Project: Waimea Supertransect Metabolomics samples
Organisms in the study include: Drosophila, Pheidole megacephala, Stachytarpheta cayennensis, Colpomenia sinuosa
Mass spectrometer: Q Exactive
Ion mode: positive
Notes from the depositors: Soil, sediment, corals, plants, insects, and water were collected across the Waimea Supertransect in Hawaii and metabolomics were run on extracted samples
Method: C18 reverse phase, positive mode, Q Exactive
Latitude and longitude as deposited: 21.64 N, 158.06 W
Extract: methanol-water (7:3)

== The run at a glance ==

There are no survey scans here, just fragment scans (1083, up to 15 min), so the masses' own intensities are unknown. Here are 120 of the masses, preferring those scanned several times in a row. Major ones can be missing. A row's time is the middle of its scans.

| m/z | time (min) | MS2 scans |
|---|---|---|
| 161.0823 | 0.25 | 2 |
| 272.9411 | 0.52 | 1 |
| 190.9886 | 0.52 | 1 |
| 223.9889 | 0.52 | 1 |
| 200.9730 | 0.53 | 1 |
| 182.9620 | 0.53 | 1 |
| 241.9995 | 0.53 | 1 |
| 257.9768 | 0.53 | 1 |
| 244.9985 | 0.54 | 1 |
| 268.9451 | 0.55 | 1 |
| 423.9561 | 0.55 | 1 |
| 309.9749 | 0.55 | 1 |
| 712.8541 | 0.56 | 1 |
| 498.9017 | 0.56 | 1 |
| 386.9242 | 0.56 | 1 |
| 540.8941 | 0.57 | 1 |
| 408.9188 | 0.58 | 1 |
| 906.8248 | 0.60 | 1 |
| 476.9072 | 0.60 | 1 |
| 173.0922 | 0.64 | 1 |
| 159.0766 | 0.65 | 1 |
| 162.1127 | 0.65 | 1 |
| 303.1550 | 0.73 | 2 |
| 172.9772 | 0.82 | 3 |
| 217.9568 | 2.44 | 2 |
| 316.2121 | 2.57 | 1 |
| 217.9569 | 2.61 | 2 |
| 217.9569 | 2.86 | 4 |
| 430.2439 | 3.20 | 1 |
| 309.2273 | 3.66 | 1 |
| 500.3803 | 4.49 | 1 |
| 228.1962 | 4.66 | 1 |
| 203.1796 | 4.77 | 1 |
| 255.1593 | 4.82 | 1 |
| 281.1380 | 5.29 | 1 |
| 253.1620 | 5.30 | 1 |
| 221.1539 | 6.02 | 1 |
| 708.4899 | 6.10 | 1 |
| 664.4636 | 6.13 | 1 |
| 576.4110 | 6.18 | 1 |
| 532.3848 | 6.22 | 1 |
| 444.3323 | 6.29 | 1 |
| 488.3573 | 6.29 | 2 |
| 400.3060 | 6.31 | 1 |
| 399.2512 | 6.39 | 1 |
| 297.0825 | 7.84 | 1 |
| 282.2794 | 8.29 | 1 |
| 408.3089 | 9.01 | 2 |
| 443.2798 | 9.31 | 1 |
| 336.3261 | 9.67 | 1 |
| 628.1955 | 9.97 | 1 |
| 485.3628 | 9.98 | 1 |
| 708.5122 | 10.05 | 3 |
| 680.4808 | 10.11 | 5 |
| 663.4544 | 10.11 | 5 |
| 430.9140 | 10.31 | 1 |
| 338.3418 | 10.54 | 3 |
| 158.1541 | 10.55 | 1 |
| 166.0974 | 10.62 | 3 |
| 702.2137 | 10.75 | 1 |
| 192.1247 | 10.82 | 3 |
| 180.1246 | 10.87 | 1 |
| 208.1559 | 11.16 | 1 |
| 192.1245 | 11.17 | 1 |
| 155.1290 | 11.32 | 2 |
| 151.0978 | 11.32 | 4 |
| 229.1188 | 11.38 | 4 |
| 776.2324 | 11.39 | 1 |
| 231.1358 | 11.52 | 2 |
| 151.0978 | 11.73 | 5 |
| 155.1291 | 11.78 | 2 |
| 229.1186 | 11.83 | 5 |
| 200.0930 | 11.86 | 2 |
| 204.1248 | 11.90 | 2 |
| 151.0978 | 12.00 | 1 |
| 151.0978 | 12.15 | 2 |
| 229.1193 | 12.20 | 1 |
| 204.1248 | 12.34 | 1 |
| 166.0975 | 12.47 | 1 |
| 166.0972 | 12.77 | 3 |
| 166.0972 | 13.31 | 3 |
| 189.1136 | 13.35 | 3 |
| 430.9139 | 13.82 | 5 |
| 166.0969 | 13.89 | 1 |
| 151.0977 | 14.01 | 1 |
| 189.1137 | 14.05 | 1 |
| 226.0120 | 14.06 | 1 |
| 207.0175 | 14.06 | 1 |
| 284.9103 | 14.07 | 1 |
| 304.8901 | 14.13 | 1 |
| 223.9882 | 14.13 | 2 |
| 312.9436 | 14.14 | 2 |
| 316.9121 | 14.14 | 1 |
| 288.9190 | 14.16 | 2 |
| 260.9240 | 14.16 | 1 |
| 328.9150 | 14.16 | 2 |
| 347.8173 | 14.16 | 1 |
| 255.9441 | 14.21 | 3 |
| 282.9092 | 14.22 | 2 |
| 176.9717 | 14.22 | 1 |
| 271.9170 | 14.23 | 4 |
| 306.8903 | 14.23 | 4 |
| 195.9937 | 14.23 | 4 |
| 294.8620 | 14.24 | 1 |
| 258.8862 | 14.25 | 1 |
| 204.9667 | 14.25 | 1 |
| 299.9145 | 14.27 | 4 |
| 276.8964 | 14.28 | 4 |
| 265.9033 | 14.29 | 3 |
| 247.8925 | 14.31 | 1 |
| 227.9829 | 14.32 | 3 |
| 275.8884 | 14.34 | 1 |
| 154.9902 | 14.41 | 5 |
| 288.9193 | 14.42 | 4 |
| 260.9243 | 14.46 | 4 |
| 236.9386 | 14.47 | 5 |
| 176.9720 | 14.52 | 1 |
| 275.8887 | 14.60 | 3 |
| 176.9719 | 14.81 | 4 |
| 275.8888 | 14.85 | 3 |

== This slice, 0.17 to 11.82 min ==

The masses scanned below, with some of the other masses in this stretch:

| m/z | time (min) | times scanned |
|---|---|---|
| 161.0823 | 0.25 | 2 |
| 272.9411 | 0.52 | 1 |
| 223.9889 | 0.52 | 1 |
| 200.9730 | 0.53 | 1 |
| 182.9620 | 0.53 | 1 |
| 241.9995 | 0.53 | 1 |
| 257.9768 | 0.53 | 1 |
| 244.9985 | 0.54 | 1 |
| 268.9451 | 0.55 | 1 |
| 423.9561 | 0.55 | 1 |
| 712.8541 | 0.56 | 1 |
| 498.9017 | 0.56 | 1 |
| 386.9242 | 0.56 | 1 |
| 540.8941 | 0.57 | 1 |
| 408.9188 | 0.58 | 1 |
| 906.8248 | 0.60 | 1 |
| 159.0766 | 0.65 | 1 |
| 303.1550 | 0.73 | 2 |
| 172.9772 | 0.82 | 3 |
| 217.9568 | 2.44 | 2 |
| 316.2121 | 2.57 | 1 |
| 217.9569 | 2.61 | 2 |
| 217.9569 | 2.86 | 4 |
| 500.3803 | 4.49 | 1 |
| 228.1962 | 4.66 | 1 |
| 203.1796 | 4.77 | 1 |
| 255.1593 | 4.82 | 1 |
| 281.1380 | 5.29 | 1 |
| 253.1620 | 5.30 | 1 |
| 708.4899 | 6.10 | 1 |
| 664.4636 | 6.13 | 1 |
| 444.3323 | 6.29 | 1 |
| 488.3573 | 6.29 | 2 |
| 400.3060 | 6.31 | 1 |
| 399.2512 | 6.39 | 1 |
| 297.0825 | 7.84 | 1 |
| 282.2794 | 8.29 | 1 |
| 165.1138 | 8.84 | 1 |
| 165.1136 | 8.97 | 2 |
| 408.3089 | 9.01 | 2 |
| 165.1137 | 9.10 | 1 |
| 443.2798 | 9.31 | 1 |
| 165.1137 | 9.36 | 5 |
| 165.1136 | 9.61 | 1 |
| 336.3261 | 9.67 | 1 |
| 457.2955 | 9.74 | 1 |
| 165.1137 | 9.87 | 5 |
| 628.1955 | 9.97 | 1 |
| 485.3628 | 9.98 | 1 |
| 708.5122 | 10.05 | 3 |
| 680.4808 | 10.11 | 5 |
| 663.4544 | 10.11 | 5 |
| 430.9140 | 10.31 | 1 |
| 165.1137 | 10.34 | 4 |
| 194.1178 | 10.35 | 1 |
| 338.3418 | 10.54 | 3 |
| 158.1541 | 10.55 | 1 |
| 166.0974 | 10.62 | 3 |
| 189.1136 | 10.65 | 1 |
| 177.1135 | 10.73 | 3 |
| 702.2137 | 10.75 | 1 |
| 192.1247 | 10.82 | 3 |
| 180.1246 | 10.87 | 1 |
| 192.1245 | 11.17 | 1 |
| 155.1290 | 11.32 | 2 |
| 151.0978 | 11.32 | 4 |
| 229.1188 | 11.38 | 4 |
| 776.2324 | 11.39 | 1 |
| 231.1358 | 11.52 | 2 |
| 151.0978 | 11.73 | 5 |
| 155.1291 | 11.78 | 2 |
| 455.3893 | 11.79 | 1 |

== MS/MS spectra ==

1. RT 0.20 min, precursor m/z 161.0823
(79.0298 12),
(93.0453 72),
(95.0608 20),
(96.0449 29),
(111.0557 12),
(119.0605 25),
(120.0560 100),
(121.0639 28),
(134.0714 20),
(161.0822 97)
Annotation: Ion formula C8H9N4+; adduct and structure open.
Assigned peaks:
79.0298 C4H3N2+ loss of C4H6N2
93.0453 C5H5N2+ loss of C3H4N2
95.0608 C5H7N2+ loss of C3H2N2
119.0605 C7H7N2+ loss of CH2N2
120.0560 C6H6N3+ loss of C2H3N
121.0639 C6H7N3+•
134.0714 C7H8N3+ loss of HCN
161.0822 C8H9N4+ precursor

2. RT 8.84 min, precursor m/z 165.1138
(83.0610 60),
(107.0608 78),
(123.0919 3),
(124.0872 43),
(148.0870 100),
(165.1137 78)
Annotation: Ion formula C8H13N4+; adduct and structure open.
Assigned peaks:
83.0610 C4H7N2+ loss of C4H6N2
107.0608 C6H7N2+ loss of C2H6N2
124.0872 C6H10N3+ loss of C2H3N
148.0870 C8H10N3+ loss of NH3
165.1137 C8H13N4+ precursor

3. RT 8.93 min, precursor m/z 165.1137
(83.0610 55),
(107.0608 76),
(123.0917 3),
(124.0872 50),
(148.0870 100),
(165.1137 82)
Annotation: Ion formula C8H13N4+; adduct and structure open.
Assigned peaks:
83.0610 C4H7N2+ loss of C4H6N2
107.0608 C6H7N2+ loss of C2H6N2
124.0872 C6H10N3+ loss of C2H3N
148.0870 C8H10N3+ loss of NH3
165.1137 C8H13N4+ precursor

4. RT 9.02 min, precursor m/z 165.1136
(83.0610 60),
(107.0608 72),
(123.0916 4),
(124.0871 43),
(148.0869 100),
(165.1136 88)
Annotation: Ion formula C8H13N4+; adduct and structure open.
Assigned peaks:
83.0610 C4H7N2+ loss of C4H6N2
107.0608 C6H7N2+ loss of C2H6N2
124.0871 C6H10N3+ loss of C2H3N
148.0869 C8H10N3+ loss of NH3
165.1136 C8H13N4+ precursor

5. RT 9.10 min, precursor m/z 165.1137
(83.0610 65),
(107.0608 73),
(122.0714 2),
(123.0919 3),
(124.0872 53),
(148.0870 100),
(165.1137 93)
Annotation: Ion formula C8H13N4+; adduct and structure open.
Assigned peaks:
83.0610 C4H7N2+ loss of C4H6N2
107.0608 C6H7N2+ loss of C2H6N2
124.0872 C6H10N3+ loss of C2H3N
148.0870 C8H10N3+ loss of NH3
165.1137 C8H13N4+ precursor

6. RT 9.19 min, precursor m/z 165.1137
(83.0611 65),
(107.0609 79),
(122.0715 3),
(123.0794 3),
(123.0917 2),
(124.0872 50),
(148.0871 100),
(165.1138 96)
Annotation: Ion formula C8H13N4+; adduct and structure open.
Assigned peaks:
83.0611 C4H7N2+ loss of C4H6N2
107.0609 C6H7N2+ loss of C2H6N2
124.0872 C6H10N3+ loss of C2H3N
148.0871 C8H10N3+ loss of NH3
165.1138 C8H13N4+ precursor

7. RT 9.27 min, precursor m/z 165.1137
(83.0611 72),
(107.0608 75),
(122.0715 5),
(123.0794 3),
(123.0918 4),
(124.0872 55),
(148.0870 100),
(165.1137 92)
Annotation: Ion formula C8H13N4+; adduct and structure open.
Assigned peaks:
83.0611 C4H7N2+ loss of C4H6N2
107.0608 C6H7N2+ loss of C2H6N2
122.0715 C6H8N3+ loss of C2H5N
123.0918 C7H11N2+ loss of CH2N2
124.0872 C6H10N3+ loss of C2H3N
148.0870 C8H10N3+ loss of NH3
165.1137 C8H13N4+ precursor

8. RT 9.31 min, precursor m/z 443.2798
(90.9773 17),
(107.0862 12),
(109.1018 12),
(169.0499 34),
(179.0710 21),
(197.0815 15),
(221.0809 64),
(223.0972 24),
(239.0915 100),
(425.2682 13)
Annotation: Ion formula C27H39O5+; adduct and structure open.
Assigned peaks:
107.0862 C8H11+
109.1018 C8H13+
169.0499 C8H9O4+
179.0710 C10H11O3+
197.0815 C10H13O4+
221.0809 C12H13O4+
223.0972 C12H15O4+
239.0915 C12H15O5+
425.2682 C27H37O4+ loss of H2O

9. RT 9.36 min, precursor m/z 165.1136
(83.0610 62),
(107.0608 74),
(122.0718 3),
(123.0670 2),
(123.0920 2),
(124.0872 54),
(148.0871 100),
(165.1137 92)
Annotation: Ion formula C8H13N4+; adduct and structure open.
Assigned peaks:
83.0610 C4H7N2+ loss of C4H6N2
107.0608 C6H7N2+ loss of C2H6N2
124.0872 C6H10N3+ loss of C2H3N
148.0871 C8H10N3+ loss of NH3
165.1137 C8H13N4+ precursor

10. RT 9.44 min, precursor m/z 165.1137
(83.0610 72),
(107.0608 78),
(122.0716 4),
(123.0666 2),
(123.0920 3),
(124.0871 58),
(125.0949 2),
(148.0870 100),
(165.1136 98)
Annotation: Ion formula C8H13N4+; adduct and structure open.
Assigned peaks:
83.0610 C4H7N2+ loss of C4H6N2
107.0608 C6H7N2+ loss of C2H6N2
122.0716 C6H8N3+ loss of C2H5N
124.0871 C6H10N3+ loss of C2H3N
148.0870 C8H10N3+ loss of NH3
165.1136 C8H13N4+ precursor

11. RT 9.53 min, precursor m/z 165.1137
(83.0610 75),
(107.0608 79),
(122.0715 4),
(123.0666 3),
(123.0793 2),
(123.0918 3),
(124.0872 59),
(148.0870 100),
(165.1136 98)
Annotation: Ion formula C8H13N4+; adduct and structure open.
Assigned peaks:
83.0610 C4H7N2+ loss of C4H6N2
107.0608 C6H7N2+ loss of C2H6N2
122.0715 C6H8N3+ loss of C2H5N
124.0872 C6H10N3+ loss of C2H3N
148.0870 C8H10N3+ loss of NH3
165.1136 C8H13N4+ precursor

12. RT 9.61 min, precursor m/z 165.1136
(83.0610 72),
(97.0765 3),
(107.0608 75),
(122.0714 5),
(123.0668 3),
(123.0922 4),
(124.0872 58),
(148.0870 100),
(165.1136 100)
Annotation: Ion formula C8H13N4+; adduct and structure open.
Assigned peaks:
83.0610 C4H7N2+ loss of C4H6N2
107.0608 C6H7N2+ loss of C2H6N2
122.0714 C6H8N3+ loss of C2H5N
123.0922 C7H11N2+ loss of CH2N2
124.0872 C6H10N3+ loss of C2H3N
148.0870 C8H10N3+ loss of NH3
165.1136 C8H13N4+ precursor

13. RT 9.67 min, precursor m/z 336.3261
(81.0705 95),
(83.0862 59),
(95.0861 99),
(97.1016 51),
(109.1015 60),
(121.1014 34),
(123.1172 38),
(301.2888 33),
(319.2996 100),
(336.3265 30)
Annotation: Ion C22H42NO+, likely [M+H]+ of C22H41NO; structure open.
Assigned peaks:
81.0705 C6H9+
83.0862 C6H11+
95.0861 C7H11+
97.1016 C7H13+
109.1015 C8H13+
121.1014 C9H13+
123.1172 C9H15+
301.2888 C22H37+ loss of H2O + NH3
319.2996 C22H39O+ loss of NH3
336.3265 C22H42NO+ precursor

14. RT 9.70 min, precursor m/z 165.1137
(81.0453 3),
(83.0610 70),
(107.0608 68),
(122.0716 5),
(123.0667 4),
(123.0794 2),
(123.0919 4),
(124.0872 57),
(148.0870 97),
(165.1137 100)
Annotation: Ion formula C8H13N4+; adduct and structure open.
Assigned peaks:
83.0610 C4H7N2+ loss of C4H6N2
107.0608 C6H7N2+ loss of C2H6N2
122.0716 C6H8N3+ loss of C2H5N
124.0872 C6H10N3+ loss of C2H3N
148.0870 C8H10N3+ loss of NH3
165.1137 C8H13N4+ precursor

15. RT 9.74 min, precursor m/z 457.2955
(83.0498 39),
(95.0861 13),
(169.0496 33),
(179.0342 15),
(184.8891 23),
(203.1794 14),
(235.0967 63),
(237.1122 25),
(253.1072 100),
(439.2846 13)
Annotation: Ion formula C28H41O5+; adduct and structure open.
Assigned peaks:
83.0498 C5H7O+
95.0861 C7H11+
169.0496 C8H9O4+
179.0342 C9H7O4+
203.1794 C15H23+
235.0967 C13H15O4+
237.1122 C13H17O4+
253.1072 C13H17O5+
439.2846 C28H39O4+ loss of H2O

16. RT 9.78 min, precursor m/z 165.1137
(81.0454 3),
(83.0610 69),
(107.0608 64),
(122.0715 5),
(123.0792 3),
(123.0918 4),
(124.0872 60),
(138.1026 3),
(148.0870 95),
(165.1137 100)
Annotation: Ion formula C8H13N4+; adduct and structure open.
Assigned peaks:
83.0610 C4H7N2+ loss of C4H6N2
107.0608 C6H7N2+ loss of C2H6N2
122.0715 C6H8N3+ loss of C2H5N
124.0872 C6H10N3+ loss of C2H3N
148.0870 C8H10N3+ loss of NH3
165.1137 C8H13N4+ precursor

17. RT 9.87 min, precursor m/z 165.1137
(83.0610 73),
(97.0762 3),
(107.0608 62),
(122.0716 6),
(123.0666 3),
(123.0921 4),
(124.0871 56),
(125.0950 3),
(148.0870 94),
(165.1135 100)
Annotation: Ion formula C8H13N4+; adduct and structure open.
Assigned peaks:
83.0610 C4H7N2+ loss of C4H6N2
107.0608 C6H7N2+ loss of C2H6N2
122.0716 C6H8N3+ loss of C2H5N
123.0921 C7H11N2+ loss of CH2N2
124.0871 C6H10N3+ loss of C2H3N
148.0870 C8H10N3+ loss of NH3
165.1135 C8H13N4+ precursor

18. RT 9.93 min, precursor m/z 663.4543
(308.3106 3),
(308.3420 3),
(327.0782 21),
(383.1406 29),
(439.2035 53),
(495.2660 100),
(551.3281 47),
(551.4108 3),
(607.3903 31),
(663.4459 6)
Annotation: [M+H]+, C42H63O4P, CC(C)(C)c1ccc(OP(=O)(Oc2ccc(C(C)(C)C)cc2C(C)(C)C)Oc2ccc(C(C)(C)C)cc2C(C)(C)C)c(C(C)(C)C)c1, Tris(2,4-di-tert-butylphenyl)phosphate [level 2].
Assigned peaks:
383.1406 C22H24O4P+
439.2035 C26H32O4P+
495.2660 C30H40O4P+ loss of C12H24
551.3281 C34H48O4P+ loss of C8H16
607.3903 C38H56O4P+ loss of C4H8

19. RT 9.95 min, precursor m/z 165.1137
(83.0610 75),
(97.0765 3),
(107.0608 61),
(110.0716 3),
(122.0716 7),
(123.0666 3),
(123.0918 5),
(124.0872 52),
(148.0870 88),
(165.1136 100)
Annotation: Ion formula C8H13N4+; adduct and structure open.
Assigned peaks:
83.0610 C4H7N2+ loss of C4H6N2
107.0608 C6H7N2+ loss of C2H6N2
122.0716 C6H8N3+ loss of C2H5N
123.0918 C7H11N2+ loss of CH2N2
124.0872 C6H10N3+ loss of C2H3N
148.0870 C8H10N3+ loss of NH3
165.1136 C8H13N4+ precursor

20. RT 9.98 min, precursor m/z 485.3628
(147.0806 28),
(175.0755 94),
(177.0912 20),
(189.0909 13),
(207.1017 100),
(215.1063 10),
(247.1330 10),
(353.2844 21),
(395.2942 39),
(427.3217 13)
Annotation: Formula only (level 4): ion C31H49O4+; adduct uncertain.
Assigned peaks:
147.0806 C10H11O+
175.0755 C11H11O2+
177.0912 C11H13O2+
189.0909 C12H13O2+
207.1017 C12H15O3+
215.1063 C14H15O2+
247.1330 C15H19O3+
353.2844 C25H37O+ loss of C6H12O3
395.2942 C27H39O2+ loss of C4H10O2
427.3217 C28H43O3+ loss of C3H6O

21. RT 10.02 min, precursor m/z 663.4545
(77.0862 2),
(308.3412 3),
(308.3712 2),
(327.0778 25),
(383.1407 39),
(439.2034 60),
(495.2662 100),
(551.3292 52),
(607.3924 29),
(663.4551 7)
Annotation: C42H63O4P, seen as [M+H]+. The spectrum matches Tris(2,4-di-tert-butylphenyl)phosphate, O(c1ccc(C(C)(C)C)cc1C(C)(C)C)P(=O)(Oc1ccc(C(C)(C)C)cc1C(C)(C)C)Oc1ccc(C(C)(C)C)cc1C(C)(C)C (MSI level 2).
Assigned peaks:
383.1407 C22H24O4P+
439.2034 C26H32O4P+
495.2662 C30H40O4P+ loss of C12H24
551.3292 C34H48O4P+ loss of C8H16
607.3924 C38H56O4P+ loss of C4H8
663.4551 C42H64O4P+ precursor

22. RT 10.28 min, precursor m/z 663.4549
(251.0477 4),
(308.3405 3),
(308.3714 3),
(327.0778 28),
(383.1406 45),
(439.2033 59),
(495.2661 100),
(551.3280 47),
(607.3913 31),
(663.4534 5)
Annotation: Tentative: Tris(2,4-di-tert-butylphenyl)phosphate (C42H63O4P, [M+H]+), CC(C)(C)c1ccc(OP(=O)(Oc2ccc(C(C)(C)C)cc2C(C)(C)C)Oc2ccc(C(C)(C)C)cc2C(C)(C)C)c(C(C)(C)C)c1, or a close isomer.
Assigned peaks:
383.1406 C22H24O4P+
439.2033 C26H32O4P+
495.2661 C30H40O4P+ loss of C12H24
551.3280 C34H48O4P+ loss of C8H16
607.3913 C38H56O4P+ loss of C4H8
663.4534 C42H64O4P+ precursor

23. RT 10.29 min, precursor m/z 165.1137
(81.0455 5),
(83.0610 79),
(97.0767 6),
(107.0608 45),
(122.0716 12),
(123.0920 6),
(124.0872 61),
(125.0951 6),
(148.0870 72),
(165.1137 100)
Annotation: Ion formula C8H13N4+; adduct and structure open.
Assigned peaks:
81.0455 C4H5N2+ loss of C4H8N2
83.0610 C4H7N2+ loss of C4H6N2
97.0767 C5H9N2+ loss of C3H4N2
107.0608 C6H7N2+ loss of C2H6N2
122.0716 C6H8N3+ loss of C2H5N
123.0920 C7H11N2+ loss of CH2N2
124.0872 C6H10N3+ loss of C2H3N
148.0870 C8H10N3+ loss of NH3
165.1137 C8H13N4+ precursor

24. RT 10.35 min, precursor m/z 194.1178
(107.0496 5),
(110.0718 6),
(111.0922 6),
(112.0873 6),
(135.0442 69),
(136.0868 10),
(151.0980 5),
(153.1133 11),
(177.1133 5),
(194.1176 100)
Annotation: Ion formula C11H16NO2+; adduct and structure open.
Assigned peaks:
107.0496 C7H7O+ loss of C4H9NO
135.0442 C8H7O2+ loss of C3H9N
194.1176 C11H16NO2+ precursor

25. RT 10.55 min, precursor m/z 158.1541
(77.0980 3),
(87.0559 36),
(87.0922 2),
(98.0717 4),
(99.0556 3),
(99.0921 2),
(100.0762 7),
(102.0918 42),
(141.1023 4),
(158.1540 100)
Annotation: Ion C9H20NO+, likely [M+H]+ of C9H19NO; structure open.
Assigned peaks:
100.0762 C5H10NO+ loss of C4H10
102.0918 C5H12NO+ loss of C4H8
158.1540 C9H20NO+ precursor

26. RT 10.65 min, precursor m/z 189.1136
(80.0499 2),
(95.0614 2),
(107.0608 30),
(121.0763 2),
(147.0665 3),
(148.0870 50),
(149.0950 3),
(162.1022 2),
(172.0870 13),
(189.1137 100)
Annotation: Ion formula C10H13N4+; adduct and structure open.
Assigned peaks:
107.0608 C6H7N2+ loss of C4H6N2
121.0763 C7H9N2+ loss of C3H4N2
147.0665 C7H7N4+ loss of C3H6
148.0870 C8H10N3+ loss of C2H3N
172.0870 C10H10N3+ loss of NH3
189.1137 C10H13N4+ precursor

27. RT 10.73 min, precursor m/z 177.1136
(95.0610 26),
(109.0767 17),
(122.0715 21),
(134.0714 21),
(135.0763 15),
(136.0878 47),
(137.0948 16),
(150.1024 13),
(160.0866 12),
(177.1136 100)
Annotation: Ion formula C9H13N4+; adduct and structure open.
Assigned peaks:
95.0610 C5H7N2+ loss of C4H6N2
109.0767 C6H9N2+ loss of C3H4N2
122.0715 C6H8N3+ loss of C3H5N
134.0714 C7H8N3+ loss of C2H5N
136.0878 C7H10N3+ loss of C2H3N
137.0948 C7H11N3+•
150.1024 C8H12N3+ loss of HCN
160.0866 C9H10N3+ loss of NH3
177.1136 C9H13N4+ precursor

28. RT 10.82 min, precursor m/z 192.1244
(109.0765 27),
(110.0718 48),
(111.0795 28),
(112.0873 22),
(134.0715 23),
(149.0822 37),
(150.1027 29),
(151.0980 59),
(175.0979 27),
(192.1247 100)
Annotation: Ion formula C9H14N5+; adduct and structure open.
Assigned peaks:
109.0765 C6H9N2+ loss of C3H5N3
110.0718 C5H8N3+ loss of C4H6N2
112.0873 C5H10N3+ loss of C4H4N2
134.0715 C7H8N3+ loss of C2H6N2
149.0822 C7H9N4+ loss of C2H5N
150.1027 C8H12N3+ loss of CH2N2
151.0980 C7H11N4+ loss of C2H3N
175.0979 C9H11N4+ loss of NH3
192.1247 C9H14N5+ precursor

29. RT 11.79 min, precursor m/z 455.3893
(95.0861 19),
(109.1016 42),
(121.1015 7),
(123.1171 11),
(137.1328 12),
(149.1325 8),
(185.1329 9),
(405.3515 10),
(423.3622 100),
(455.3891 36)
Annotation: Ion formula C31H51O2+; adduct and structure open.
Assigned peaks:
95.0861 C7H11+
109.1016 C8H13+
121.1015 C9H13+
123.1171 C9H15+
137.1328 C10H17+
149.1325 C11H17+
185.1329 C14H17+
405.3515 C30H45+
423.3622 C30H47O+ loss of CH4O
455.3891 C31H51O2+ precursor

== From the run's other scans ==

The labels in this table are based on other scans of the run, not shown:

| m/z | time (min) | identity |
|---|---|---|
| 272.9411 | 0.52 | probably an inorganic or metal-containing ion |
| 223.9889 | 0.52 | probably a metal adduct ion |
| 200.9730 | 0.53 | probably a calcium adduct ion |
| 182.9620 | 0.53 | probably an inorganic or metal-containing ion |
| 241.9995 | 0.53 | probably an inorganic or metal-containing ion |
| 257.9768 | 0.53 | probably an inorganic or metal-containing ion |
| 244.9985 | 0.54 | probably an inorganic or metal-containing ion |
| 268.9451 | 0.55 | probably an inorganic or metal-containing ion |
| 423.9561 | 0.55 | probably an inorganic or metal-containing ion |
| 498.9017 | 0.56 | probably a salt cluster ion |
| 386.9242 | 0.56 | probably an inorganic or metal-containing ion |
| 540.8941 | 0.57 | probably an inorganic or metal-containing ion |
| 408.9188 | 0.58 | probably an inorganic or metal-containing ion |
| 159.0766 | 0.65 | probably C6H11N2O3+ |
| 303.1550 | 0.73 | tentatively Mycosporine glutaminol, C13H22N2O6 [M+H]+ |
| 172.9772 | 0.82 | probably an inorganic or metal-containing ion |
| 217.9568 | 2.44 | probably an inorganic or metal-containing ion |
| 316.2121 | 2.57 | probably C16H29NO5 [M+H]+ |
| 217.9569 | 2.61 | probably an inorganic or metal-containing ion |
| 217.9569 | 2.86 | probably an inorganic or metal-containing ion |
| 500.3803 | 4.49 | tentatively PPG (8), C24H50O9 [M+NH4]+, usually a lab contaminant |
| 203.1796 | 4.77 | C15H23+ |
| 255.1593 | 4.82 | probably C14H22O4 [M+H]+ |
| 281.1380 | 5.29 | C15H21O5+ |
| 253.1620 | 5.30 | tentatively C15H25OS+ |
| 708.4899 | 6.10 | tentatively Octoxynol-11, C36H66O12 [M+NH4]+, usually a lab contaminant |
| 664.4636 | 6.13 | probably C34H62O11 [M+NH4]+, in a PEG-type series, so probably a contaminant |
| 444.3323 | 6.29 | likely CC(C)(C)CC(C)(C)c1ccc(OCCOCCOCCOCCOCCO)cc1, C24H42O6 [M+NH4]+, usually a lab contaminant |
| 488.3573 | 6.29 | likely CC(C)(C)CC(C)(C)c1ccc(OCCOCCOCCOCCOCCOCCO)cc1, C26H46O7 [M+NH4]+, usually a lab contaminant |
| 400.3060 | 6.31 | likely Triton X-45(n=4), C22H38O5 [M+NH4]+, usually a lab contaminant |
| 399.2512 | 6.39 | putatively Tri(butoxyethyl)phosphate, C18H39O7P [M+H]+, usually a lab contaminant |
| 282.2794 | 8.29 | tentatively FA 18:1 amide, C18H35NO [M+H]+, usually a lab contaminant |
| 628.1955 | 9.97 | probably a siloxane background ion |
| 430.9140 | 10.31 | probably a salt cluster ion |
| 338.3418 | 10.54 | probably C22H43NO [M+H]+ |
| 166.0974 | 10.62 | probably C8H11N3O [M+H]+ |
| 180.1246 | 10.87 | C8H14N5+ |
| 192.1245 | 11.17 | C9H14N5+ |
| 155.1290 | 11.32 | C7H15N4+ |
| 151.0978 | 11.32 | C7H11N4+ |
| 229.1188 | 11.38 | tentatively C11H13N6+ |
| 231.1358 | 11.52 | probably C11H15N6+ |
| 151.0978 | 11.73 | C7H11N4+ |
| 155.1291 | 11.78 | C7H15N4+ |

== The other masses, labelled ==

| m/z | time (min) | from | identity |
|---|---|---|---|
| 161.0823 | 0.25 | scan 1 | C8H9N4+ |
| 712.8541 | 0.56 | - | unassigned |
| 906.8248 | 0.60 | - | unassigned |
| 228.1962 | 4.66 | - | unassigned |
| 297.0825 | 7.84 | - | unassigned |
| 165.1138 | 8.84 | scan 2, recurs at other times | C8H13N4+ (perhaps background, or a peak's tail) |
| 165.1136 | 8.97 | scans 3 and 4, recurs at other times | C8H13N4+ (perhaps background, or a peak's tail) |
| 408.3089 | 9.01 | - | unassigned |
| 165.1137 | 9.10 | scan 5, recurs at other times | C8H13N4+ (perhaps background, or a peak's tail) |
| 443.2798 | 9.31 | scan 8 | C27H39O5+ |
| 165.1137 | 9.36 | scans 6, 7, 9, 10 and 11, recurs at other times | C8H13N4+ (perhaps background, or a peak's tail) |
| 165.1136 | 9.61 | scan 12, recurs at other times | C8H13N4+ (perhaps background, or a peak's tail) |
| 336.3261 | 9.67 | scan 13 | probably C22H41NO [M+H]+ |
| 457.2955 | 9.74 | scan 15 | C28H41O5+ |
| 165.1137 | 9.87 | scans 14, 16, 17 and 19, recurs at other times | C8H13N4+ (perhaps background, or a peak's tail) |
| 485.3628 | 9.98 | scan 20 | C31H49O4+ |
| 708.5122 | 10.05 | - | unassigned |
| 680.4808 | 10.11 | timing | probably [M+NH4]+ of the molecule that gives 663.4544 (putatively Tris(2,4-di-tert-butylphenyl)phosphate), usually a lab contaminant |
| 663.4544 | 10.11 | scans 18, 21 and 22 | putatively Tris(2,4-di-tert-butylphenyl)phosphate, C42H63O4P [M+H]+, usually a lab contaminant |
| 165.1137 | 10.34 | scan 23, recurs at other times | C8H13N4+ (perhaps background, or a peak's tail) |
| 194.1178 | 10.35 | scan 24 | C11H16NO2+ |
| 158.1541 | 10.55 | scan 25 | probably C9H19NO [M+H]+ |
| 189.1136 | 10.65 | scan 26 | C10H13N4+ |
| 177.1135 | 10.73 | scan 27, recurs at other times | C9H13N4+ (perhaps background, or a peak's tail) |
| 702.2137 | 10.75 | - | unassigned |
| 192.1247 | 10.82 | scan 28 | C9H14N5+ |
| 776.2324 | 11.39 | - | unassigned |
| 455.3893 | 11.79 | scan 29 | C31H51O2+ |

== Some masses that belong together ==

- At 10.11 min, 2 masses probably come from one molecule, putatively Tris(2,4-di-tert-butylphenyl)phosphate (C42H63O4P), usually a lab contaminant: 663.4544 [M+H]+ and 680.4808 [M+NH4]+.